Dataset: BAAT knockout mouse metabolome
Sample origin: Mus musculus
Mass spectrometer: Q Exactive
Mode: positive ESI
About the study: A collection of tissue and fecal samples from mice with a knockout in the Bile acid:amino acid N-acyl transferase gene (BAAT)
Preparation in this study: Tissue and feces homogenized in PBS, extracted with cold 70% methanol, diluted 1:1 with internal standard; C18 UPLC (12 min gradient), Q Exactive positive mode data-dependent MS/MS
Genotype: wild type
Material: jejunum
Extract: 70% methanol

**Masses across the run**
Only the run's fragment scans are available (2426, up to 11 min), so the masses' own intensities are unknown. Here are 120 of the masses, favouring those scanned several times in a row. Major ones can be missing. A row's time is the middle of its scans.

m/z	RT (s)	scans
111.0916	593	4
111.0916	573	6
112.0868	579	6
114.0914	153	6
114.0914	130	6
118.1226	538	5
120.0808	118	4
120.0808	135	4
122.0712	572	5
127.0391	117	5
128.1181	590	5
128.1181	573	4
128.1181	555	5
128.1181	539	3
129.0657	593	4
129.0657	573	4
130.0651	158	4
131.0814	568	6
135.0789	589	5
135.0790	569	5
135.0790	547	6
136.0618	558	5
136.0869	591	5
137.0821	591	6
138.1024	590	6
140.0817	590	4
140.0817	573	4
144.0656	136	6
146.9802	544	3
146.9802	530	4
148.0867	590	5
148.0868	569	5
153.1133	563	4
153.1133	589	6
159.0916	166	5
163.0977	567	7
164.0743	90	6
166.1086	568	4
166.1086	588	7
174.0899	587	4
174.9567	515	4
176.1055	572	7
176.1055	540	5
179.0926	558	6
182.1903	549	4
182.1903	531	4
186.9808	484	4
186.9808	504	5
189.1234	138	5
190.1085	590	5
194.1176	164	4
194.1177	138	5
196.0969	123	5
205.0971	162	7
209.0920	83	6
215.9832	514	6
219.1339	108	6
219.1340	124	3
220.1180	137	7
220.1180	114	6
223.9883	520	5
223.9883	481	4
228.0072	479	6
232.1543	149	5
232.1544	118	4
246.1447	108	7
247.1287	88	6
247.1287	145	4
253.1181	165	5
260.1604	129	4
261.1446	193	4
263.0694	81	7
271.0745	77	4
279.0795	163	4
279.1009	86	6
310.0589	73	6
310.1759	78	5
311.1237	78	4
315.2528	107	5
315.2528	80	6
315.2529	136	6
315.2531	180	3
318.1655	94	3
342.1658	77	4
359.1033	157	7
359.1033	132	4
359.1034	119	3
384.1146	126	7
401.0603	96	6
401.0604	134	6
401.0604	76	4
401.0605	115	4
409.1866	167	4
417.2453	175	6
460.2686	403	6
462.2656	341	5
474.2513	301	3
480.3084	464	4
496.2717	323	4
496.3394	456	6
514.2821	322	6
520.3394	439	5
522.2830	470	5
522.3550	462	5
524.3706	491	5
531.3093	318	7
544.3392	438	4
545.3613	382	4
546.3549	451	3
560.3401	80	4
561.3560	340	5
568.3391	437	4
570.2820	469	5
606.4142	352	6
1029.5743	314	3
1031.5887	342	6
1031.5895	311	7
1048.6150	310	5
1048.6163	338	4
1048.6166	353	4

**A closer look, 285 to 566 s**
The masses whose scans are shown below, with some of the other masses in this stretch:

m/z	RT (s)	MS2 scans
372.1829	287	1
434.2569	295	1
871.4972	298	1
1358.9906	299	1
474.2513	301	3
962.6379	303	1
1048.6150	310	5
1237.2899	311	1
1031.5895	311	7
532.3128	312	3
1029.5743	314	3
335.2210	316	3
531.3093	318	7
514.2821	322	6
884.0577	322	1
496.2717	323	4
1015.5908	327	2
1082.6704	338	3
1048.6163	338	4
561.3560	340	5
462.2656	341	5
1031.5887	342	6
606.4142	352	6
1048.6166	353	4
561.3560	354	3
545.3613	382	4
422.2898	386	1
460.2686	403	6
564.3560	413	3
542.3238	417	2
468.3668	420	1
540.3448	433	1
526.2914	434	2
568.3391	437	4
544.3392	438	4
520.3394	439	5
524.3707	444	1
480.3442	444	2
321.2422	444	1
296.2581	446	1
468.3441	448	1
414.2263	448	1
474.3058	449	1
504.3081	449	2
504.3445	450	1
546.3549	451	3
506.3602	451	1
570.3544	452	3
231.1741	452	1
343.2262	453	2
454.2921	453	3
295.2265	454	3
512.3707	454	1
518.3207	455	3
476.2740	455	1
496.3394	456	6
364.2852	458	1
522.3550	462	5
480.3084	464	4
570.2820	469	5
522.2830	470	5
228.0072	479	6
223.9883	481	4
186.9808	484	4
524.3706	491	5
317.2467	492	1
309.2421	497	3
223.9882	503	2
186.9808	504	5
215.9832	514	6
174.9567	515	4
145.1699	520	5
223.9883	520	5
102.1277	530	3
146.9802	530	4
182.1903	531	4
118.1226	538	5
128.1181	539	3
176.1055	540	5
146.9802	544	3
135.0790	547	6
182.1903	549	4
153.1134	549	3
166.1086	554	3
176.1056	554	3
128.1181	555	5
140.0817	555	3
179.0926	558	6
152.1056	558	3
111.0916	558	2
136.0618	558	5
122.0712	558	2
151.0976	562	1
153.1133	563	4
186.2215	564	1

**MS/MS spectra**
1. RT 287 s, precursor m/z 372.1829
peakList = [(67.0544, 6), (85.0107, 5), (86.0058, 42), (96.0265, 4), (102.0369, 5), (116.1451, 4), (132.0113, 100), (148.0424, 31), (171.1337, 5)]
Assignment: Fragments with one fitting formula: 67.0544 C5H7+. Tentative formulas, best first: C18H30NO5S+ 0.64. Top candidate: [M+H]+ of C18H29NO5S. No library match.

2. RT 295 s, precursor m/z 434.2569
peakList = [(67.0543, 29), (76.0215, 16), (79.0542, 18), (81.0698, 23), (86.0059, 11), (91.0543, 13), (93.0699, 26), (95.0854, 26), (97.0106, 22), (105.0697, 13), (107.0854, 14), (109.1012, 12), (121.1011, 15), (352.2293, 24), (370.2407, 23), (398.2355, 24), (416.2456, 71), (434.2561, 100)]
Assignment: Likely formula C21H39NO6S ([M+H]+, ion C21H40NO6S+). Confidence 0.93.

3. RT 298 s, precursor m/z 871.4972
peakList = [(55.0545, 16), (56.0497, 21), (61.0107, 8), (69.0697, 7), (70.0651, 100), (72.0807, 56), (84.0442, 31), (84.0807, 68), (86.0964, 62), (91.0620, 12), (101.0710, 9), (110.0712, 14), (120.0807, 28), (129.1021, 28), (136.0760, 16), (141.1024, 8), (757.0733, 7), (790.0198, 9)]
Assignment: Fragments with one fitting formula: 86.0964 C5H12N+, 84.0807 C5H10N+, 84.0442 C4H6NO+, 72.0807 C4H10N+, 70.0651 C4H8N+. No formula scored well. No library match.

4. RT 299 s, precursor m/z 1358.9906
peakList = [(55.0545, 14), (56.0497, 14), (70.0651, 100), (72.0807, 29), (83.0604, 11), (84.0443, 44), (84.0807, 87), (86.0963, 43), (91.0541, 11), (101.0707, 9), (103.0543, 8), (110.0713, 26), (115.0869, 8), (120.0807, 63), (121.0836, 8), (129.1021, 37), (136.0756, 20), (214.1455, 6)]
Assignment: Fragments with one fitting formula: 120.0807 C8H10N+, 86.0963 C5H12N+, 84.0807 C5H10N+, 84.0443 C4H6NO+, 70.0651 C4H8N+. No formula scored well. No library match.

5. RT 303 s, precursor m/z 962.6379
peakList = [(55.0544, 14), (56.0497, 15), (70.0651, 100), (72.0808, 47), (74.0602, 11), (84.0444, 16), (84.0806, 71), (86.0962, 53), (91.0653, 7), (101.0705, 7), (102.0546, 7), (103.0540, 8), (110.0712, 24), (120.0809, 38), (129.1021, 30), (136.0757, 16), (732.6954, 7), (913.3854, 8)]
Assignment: Fragments with one fitting formula: 120.0809 C8H10N+, 86.0962 C5H12N+, 84.0806 C5H10N+, 72.0808 C4H10N+, 70.0651 C4H8N+. No formula scored well. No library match.

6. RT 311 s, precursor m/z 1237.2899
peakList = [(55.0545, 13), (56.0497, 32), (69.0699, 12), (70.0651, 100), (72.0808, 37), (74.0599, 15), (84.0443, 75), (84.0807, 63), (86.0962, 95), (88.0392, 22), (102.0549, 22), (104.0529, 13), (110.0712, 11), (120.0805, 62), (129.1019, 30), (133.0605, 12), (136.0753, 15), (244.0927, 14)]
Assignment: Fragments with one fitting formula: 120.0805 C8H10N+, 86.0962 C5H12N+, 84.0807 C5H10N+, 84.0443 C4H6NO+, 70.0651 C4H8N+. No formula scored well. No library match.

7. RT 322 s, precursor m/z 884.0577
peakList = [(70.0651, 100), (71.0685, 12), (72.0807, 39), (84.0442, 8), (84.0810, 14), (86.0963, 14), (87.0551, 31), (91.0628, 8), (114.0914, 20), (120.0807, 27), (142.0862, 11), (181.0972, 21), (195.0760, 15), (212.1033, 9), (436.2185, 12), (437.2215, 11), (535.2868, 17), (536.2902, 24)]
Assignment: Fragments with one fitting formula: 120.0807 C8H10N+, 114.0914 C6H12NO+, 87.0551 C3H7N2O+, 72.0807 C4H10N+, 70.0651 C4H8N+. No formula scored well. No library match.

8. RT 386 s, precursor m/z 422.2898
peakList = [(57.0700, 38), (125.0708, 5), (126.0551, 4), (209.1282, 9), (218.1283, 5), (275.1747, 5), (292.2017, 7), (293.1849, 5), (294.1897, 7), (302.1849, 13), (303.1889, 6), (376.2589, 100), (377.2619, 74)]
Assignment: Fragments with one fitting formula: 125.0708 C6H9N2O+, 57.0700 C4H9+. No formula scored well. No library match.

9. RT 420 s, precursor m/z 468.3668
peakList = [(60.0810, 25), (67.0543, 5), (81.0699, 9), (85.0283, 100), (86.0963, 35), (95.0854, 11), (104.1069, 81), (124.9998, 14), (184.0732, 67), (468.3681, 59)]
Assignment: acylcarnitine; CAR 20:2;O; C27H49NO5; [M+H]+. Only the carbons, unsaturation and extra oxygens of the chain are known.

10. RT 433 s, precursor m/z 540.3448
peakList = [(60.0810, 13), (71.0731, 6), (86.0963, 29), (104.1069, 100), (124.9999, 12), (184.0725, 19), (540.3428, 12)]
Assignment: Assigned product ions: 184.0725 C5H15NO4P+, 124.9999 C2H6O4P+, 104.1069 C5H14NO+, 86.0963 C5H12N+, 60.0810 C3H10N+. The ion is C29H51NO6P+. Confidence 0.96. Likely class: Glycerophospholipids.

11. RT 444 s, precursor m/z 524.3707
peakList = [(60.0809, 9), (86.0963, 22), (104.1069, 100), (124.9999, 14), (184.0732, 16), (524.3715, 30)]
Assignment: Tentative: LPC 18:0 (C26H54NO7P, [M+H]+). Branching and the place of the chain on the backbone are not determined. Belongs to lysophosphatidylcholine.

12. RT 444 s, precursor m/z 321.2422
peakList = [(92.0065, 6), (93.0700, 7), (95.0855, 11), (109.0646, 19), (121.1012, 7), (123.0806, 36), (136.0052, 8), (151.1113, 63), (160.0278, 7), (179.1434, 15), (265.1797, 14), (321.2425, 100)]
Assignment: Assigned product ions: 265.1797 C16H25O3+, 179.1434 C12H19O+, 151.1113 C10H15O+, 123.0806 C8H11O+, 109.0646 C7H9O+, 95.0855 C7H11+. The ion is C20H33O3+. Confidence 1.00.

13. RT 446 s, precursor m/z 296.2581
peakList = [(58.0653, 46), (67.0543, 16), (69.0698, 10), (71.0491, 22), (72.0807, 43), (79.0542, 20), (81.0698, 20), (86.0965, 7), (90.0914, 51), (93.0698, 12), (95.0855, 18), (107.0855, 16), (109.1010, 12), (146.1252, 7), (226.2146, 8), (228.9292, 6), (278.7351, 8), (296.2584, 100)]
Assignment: The ion is C18H34NO2+. Confidence 0.99.

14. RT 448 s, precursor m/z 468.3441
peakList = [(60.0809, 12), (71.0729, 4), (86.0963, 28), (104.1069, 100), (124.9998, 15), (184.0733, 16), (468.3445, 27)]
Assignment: Fragments: 104.1069 C5H14NO+, 86.0963 C5H12N+. The ion is C23H51NO6P+. Confidence 1.00. Likely class: Glycerophospholipids. May be an in-source fragment.

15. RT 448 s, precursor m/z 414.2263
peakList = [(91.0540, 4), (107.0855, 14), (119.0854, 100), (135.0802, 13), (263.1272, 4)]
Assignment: Fragment formulas: 135.0802 C9H11O+, 119.0854 C9H11+, 107.0855 C8H11+, 91.0540 C7H7+. Likely formula C24H28O5 ([M+NH4]+, ion C24H32NO5+). Confidence 0.94.

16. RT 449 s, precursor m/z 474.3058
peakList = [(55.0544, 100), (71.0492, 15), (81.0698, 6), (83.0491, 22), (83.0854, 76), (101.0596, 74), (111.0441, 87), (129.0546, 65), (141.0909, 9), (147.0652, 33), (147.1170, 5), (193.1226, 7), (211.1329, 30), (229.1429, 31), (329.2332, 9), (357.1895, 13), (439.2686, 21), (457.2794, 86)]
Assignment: Fragment formulas: 457.2794 C24H41O8+, 111.0441 C6H7O2+, 55.0544 C4H7+. Likely formula C24H40O8 ([M+NH4]+, ion C24H44NO8+). Confidence 0.98.
Ranked candidates for C24H40O8 [M+NH4]+:
  20% O=C1CCCCC(=O)OCCCCCCOC(=O)CCCCC(=O)OCCCCCCO1 (in silico)
  80% other

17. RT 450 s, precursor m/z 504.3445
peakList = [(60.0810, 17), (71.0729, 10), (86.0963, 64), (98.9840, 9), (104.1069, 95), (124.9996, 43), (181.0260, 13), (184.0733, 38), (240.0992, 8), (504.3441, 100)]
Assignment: Likely formula C26H50NO6P ([M+H]+, ion C26H51NO6P+). Confidence 0.93. Likely class: Glycerophospholipids.

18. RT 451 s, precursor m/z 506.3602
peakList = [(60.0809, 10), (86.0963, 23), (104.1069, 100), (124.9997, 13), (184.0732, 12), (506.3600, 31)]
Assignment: Likely formula C26H52NO6P ([M+H]+, ion C26H53NO6P+). Confidence 0.93. Likely class: Glycerophospholipids.

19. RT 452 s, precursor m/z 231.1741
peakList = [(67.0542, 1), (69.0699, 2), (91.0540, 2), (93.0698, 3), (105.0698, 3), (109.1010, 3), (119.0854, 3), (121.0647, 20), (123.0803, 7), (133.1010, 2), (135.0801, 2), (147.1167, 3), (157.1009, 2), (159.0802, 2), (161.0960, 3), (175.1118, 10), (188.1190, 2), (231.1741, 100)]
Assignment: The ion is C16H23O+. Confidence 1.00.

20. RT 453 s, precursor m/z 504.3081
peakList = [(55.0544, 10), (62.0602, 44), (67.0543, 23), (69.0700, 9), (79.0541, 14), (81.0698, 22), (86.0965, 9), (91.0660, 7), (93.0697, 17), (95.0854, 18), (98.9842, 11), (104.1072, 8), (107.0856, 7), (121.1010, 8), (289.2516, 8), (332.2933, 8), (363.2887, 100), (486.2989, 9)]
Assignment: [M+H]+ of LPE 20:3, C25H46NO7P (rule-based lipid annotation). The chain is known only by its carbons and double bonds.

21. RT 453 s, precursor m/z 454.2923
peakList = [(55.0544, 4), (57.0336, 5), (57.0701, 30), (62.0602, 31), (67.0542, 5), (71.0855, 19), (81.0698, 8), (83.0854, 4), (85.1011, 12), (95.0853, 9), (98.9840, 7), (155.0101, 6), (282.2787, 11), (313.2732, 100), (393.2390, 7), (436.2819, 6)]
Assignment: Fragments: 313.2732 C19H37O3+, 62.0602 C2H8NO+, 57.0701 C4H9+. Lipid: LPE 16:0 (C21H44NO7P, [M+H]+).

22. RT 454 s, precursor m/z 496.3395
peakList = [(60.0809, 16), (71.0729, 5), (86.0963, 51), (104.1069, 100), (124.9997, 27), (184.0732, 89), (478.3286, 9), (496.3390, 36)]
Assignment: [M+H]+ of LPC 16:0, C24H50NO7P (rule-based lipid annotation). The spectrum gives chain length, not branching or attachment site.

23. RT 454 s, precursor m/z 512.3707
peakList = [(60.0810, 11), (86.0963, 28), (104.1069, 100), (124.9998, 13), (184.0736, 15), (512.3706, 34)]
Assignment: The ion is C25H55NO7P+. Confidence 0.94. Likely class: Glycerophospholipids.

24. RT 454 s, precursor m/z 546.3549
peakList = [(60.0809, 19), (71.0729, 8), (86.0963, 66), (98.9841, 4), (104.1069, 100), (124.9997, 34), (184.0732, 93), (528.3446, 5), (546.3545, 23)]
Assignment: Assigned ions: 528.3446 C28H51NO6P+, 184.0732 C5H15NO4P+, 124.9997 C2H6O4P+, 104.1069 C5H14NO+, 86.0963 C5H12N+, 60.0809 C3H10N+. lysophosphatidylcholine; LPC 20:3; C28H52NO7P; [M+H]+. Double-bond position and branching are not determined.

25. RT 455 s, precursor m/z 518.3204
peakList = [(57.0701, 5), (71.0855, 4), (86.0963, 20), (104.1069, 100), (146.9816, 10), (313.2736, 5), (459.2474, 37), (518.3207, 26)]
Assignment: Appears at about the same time as scan 22, and the two masses fit one molecule, C24H50NO7P, as [M+H]+ there and [M+Na]+ here. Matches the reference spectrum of LPC 16:0: C24H50NO7P, ion [M+Na]+. Branching and the place of the chain on the backbone are not determined. Belongs to lysophosphatidylcholine.

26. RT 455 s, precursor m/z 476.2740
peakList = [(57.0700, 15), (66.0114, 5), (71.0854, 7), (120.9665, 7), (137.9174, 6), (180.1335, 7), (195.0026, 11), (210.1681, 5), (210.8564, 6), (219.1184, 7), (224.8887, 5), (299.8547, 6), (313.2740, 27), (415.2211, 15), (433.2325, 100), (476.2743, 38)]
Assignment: Appears at about the same time as scan 21, and the two masses fit one molecule, C21H44NO7P, as [M+H]+ there and [M+Na]+ here. Level 3: C21H44NO7P | [M+Na]+ | LPE 16:0 or isomer. (lysophosphatidylethanolamine)

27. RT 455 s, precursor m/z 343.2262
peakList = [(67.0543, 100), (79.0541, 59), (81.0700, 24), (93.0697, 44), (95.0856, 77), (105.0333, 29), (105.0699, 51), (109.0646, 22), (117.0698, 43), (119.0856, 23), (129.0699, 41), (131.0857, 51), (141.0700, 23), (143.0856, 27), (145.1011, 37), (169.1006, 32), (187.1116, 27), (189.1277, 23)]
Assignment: The ion is C22H31O3+. Confidence 1.00.

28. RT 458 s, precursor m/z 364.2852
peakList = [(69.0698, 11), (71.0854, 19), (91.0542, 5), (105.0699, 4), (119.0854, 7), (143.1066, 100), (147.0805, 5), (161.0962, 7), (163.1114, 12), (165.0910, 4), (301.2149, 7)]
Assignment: Best ion formula, uncertain: C22H38NO3+. Confidence 0.59.

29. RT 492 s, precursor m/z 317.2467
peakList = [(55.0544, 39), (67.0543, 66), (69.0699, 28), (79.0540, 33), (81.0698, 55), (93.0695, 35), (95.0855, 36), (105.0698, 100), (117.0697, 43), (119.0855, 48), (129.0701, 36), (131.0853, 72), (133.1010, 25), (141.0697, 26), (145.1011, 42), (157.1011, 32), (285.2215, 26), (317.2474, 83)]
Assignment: Assigned product ions: 131.0853 C10H11+, 105.0698 C8H9+, 81.0698 C6H9+, 67.0543 C5H7+. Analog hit: FA 20:4;O | [M+H-H2O]+ | delta +14.0157 | +CH2. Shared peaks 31, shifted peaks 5. That gives C21H33O2+. Suggests one more CH2 (methylated form or homolog). The scaffold is a hypothesis.

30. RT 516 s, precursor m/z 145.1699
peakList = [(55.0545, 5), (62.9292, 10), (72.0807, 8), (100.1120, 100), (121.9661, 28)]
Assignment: Likely formula C8H20N2 ([M+H]+, ion C8H21N2+). Confidence 0.97. Likely class: Organonitrogen compounds.
Ranked candidates for C8H20N2 [M+H]+:
  12% 1-N,1-N,3-N,3-N-tetramethylbutane-1,3-diamine, CC(CCN(C)C)N(C)C
  3% 1-N,3-N-diethylbutane-1,3-diamine, CCNCCC(C)NCC
  85% other

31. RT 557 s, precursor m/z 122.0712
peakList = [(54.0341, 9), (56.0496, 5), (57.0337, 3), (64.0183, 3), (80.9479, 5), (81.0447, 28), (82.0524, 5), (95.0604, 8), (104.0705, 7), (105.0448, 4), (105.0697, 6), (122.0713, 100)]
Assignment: Fragment formulas: 105.0448 C6H5N2+, 95.0604 C5H7N2+, 81.0447 C4H5N2+, 64.0183 C4H2N+, 56.0496 C3H6N+, 54.0341 C3H4N+. The ion is C6H8N3+. Confidence 1.00.

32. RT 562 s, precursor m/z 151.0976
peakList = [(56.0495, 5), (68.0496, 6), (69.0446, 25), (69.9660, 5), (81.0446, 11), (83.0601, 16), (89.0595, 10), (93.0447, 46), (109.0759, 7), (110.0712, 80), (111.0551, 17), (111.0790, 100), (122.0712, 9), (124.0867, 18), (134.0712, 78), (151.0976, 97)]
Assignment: The ion is C7H11N4+. Confidence 0.99.

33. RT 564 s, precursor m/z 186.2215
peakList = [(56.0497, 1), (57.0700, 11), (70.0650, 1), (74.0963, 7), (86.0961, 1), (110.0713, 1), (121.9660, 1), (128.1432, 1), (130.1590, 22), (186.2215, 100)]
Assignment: Tributylamine, C12H27N, [M+H]+, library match (level 2). SMILES C(CCC)N(CCCC)CCCC Regioisomers cannot be ruled out by MS2.

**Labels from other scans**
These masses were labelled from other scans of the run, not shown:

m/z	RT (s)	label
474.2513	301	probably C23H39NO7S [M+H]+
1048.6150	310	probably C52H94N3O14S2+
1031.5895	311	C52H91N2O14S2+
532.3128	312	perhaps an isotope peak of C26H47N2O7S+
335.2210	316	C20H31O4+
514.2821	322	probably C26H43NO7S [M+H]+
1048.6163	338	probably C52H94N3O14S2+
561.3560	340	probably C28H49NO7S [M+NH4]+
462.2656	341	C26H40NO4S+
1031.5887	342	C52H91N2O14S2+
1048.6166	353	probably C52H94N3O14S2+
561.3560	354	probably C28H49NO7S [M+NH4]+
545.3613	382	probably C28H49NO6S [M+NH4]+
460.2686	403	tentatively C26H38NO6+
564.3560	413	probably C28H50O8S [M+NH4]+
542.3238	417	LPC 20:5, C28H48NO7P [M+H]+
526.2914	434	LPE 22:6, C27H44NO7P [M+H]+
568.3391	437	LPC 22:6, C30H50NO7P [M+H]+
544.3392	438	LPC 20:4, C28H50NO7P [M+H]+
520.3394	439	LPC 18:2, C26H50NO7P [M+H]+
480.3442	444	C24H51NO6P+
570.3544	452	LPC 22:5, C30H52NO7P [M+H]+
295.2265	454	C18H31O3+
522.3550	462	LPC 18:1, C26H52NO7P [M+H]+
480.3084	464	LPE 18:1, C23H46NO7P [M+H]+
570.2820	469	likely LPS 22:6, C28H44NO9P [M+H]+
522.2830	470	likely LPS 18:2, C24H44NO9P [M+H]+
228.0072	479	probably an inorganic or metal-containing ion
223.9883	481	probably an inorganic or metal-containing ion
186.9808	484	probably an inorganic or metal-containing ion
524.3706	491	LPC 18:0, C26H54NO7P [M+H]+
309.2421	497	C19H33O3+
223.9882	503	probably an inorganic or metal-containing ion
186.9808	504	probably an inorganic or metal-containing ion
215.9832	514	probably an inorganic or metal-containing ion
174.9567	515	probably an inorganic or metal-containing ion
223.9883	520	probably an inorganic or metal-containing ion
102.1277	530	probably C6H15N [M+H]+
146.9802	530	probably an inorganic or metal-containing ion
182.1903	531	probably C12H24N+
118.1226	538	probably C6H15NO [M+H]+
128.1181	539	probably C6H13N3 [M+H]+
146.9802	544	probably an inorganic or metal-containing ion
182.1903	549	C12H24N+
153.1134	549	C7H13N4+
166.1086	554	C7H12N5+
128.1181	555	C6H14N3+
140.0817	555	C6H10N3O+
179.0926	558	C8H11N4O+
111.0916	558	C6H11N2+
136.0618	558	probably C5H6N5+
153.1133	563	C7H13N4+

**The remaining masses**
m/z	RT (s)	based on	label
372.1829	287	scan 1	not assigned
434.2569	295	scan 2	probably C21H39NO6S [M+H]+
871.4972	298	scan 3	not assigned
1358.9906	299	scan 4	not assigned
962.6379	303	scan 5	not assigned
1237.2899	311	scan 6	not assigned
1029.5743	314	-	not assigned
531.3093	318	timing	probably [M+NH4]+ of the molecule that gives 514.2821 (C26H43NO7S)
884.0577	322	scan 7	not assigned
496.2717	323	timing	probably [M+H-H2O]+ of the molecule that gives 514.2821 (C26H43NO7S)
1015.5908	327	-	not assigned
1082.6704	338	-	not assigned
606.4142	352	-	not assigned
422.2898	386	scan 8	not assigned
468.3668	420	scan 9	CAR 20:2;O, C27H49NO5 [M+H]+
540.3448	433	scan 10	C29H51NO6P+
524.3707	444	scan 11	tentatively LPC 18:0 or an isomer, C26H54NO7P [M+H]+
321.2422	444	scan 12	C20H33O3+
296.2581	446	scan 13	C18H34NO2+
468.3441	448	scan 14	C23H51NO6P+
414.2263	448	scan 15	probably C24H28O5 [M+NH4]+
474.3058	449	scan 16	probably C24H40O8 [M+NH4]+
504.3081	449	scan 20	LPE 20:3, C25H46NO7P [M+H]+
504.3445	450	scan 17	probably C26H50NO6P [M+H]+
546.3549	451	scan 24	LPC 20:3, C28H52NO7P [M+H]+
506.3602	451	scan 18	probably C26H52NO6P [M+H]+
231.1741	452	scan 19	C16H23O+
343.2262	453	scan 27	C22H31O3+
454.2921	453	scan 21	LPE 16:0, C21H44NO7P [M+H]+
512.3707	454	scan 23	C25H55NO7P+
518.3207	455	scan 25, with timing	probably [M+Na]+ of the molecule that gives 496.3394 (LPC 16:0)
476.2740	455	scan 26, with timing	probably [M+Na]+ of the molecule that gives 454.2921 (LPE 16:0)
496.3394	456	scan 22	LPC 16:0, C24H50NO7P [M+H]+
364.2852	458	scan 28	tentatively C22H38NO3+
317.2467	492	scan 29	C21H33O2+
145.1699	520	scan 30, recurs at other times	probably C8H20N2 [M+H]+ (perhaps background, or a peak's tail)
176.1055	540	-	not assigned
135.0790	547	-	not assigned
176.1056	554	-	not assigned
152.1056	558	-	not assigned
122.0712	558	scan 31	C6H8N3+
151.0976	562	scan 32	C7H11N4+
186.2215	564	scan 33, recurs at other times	putatively Tributylamine, C12H27N [M+H]+, usually a lab contaminant (perhaps background, or a peak's tail)

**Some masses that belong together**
- At 322 s, 3 masses probably come from one molecule, C26H43NO7S: 514.2821 [M+H]+, 531.3093 [M+NH4]+ and 496.2717 [M+H-H2O]+.
- At 453 s, 2 masses probably come from one molecule, LPE 16:0 (C21H44NO7P): 454.2921 [M+H]+ and 476.2740 [M+Na]+.
- At 456 s, 2 masses probably come from one molecule, LPC 16:0 (C24H50NO7P): 496.3394 [M+H]+ and 518.3207 [M+Na]+.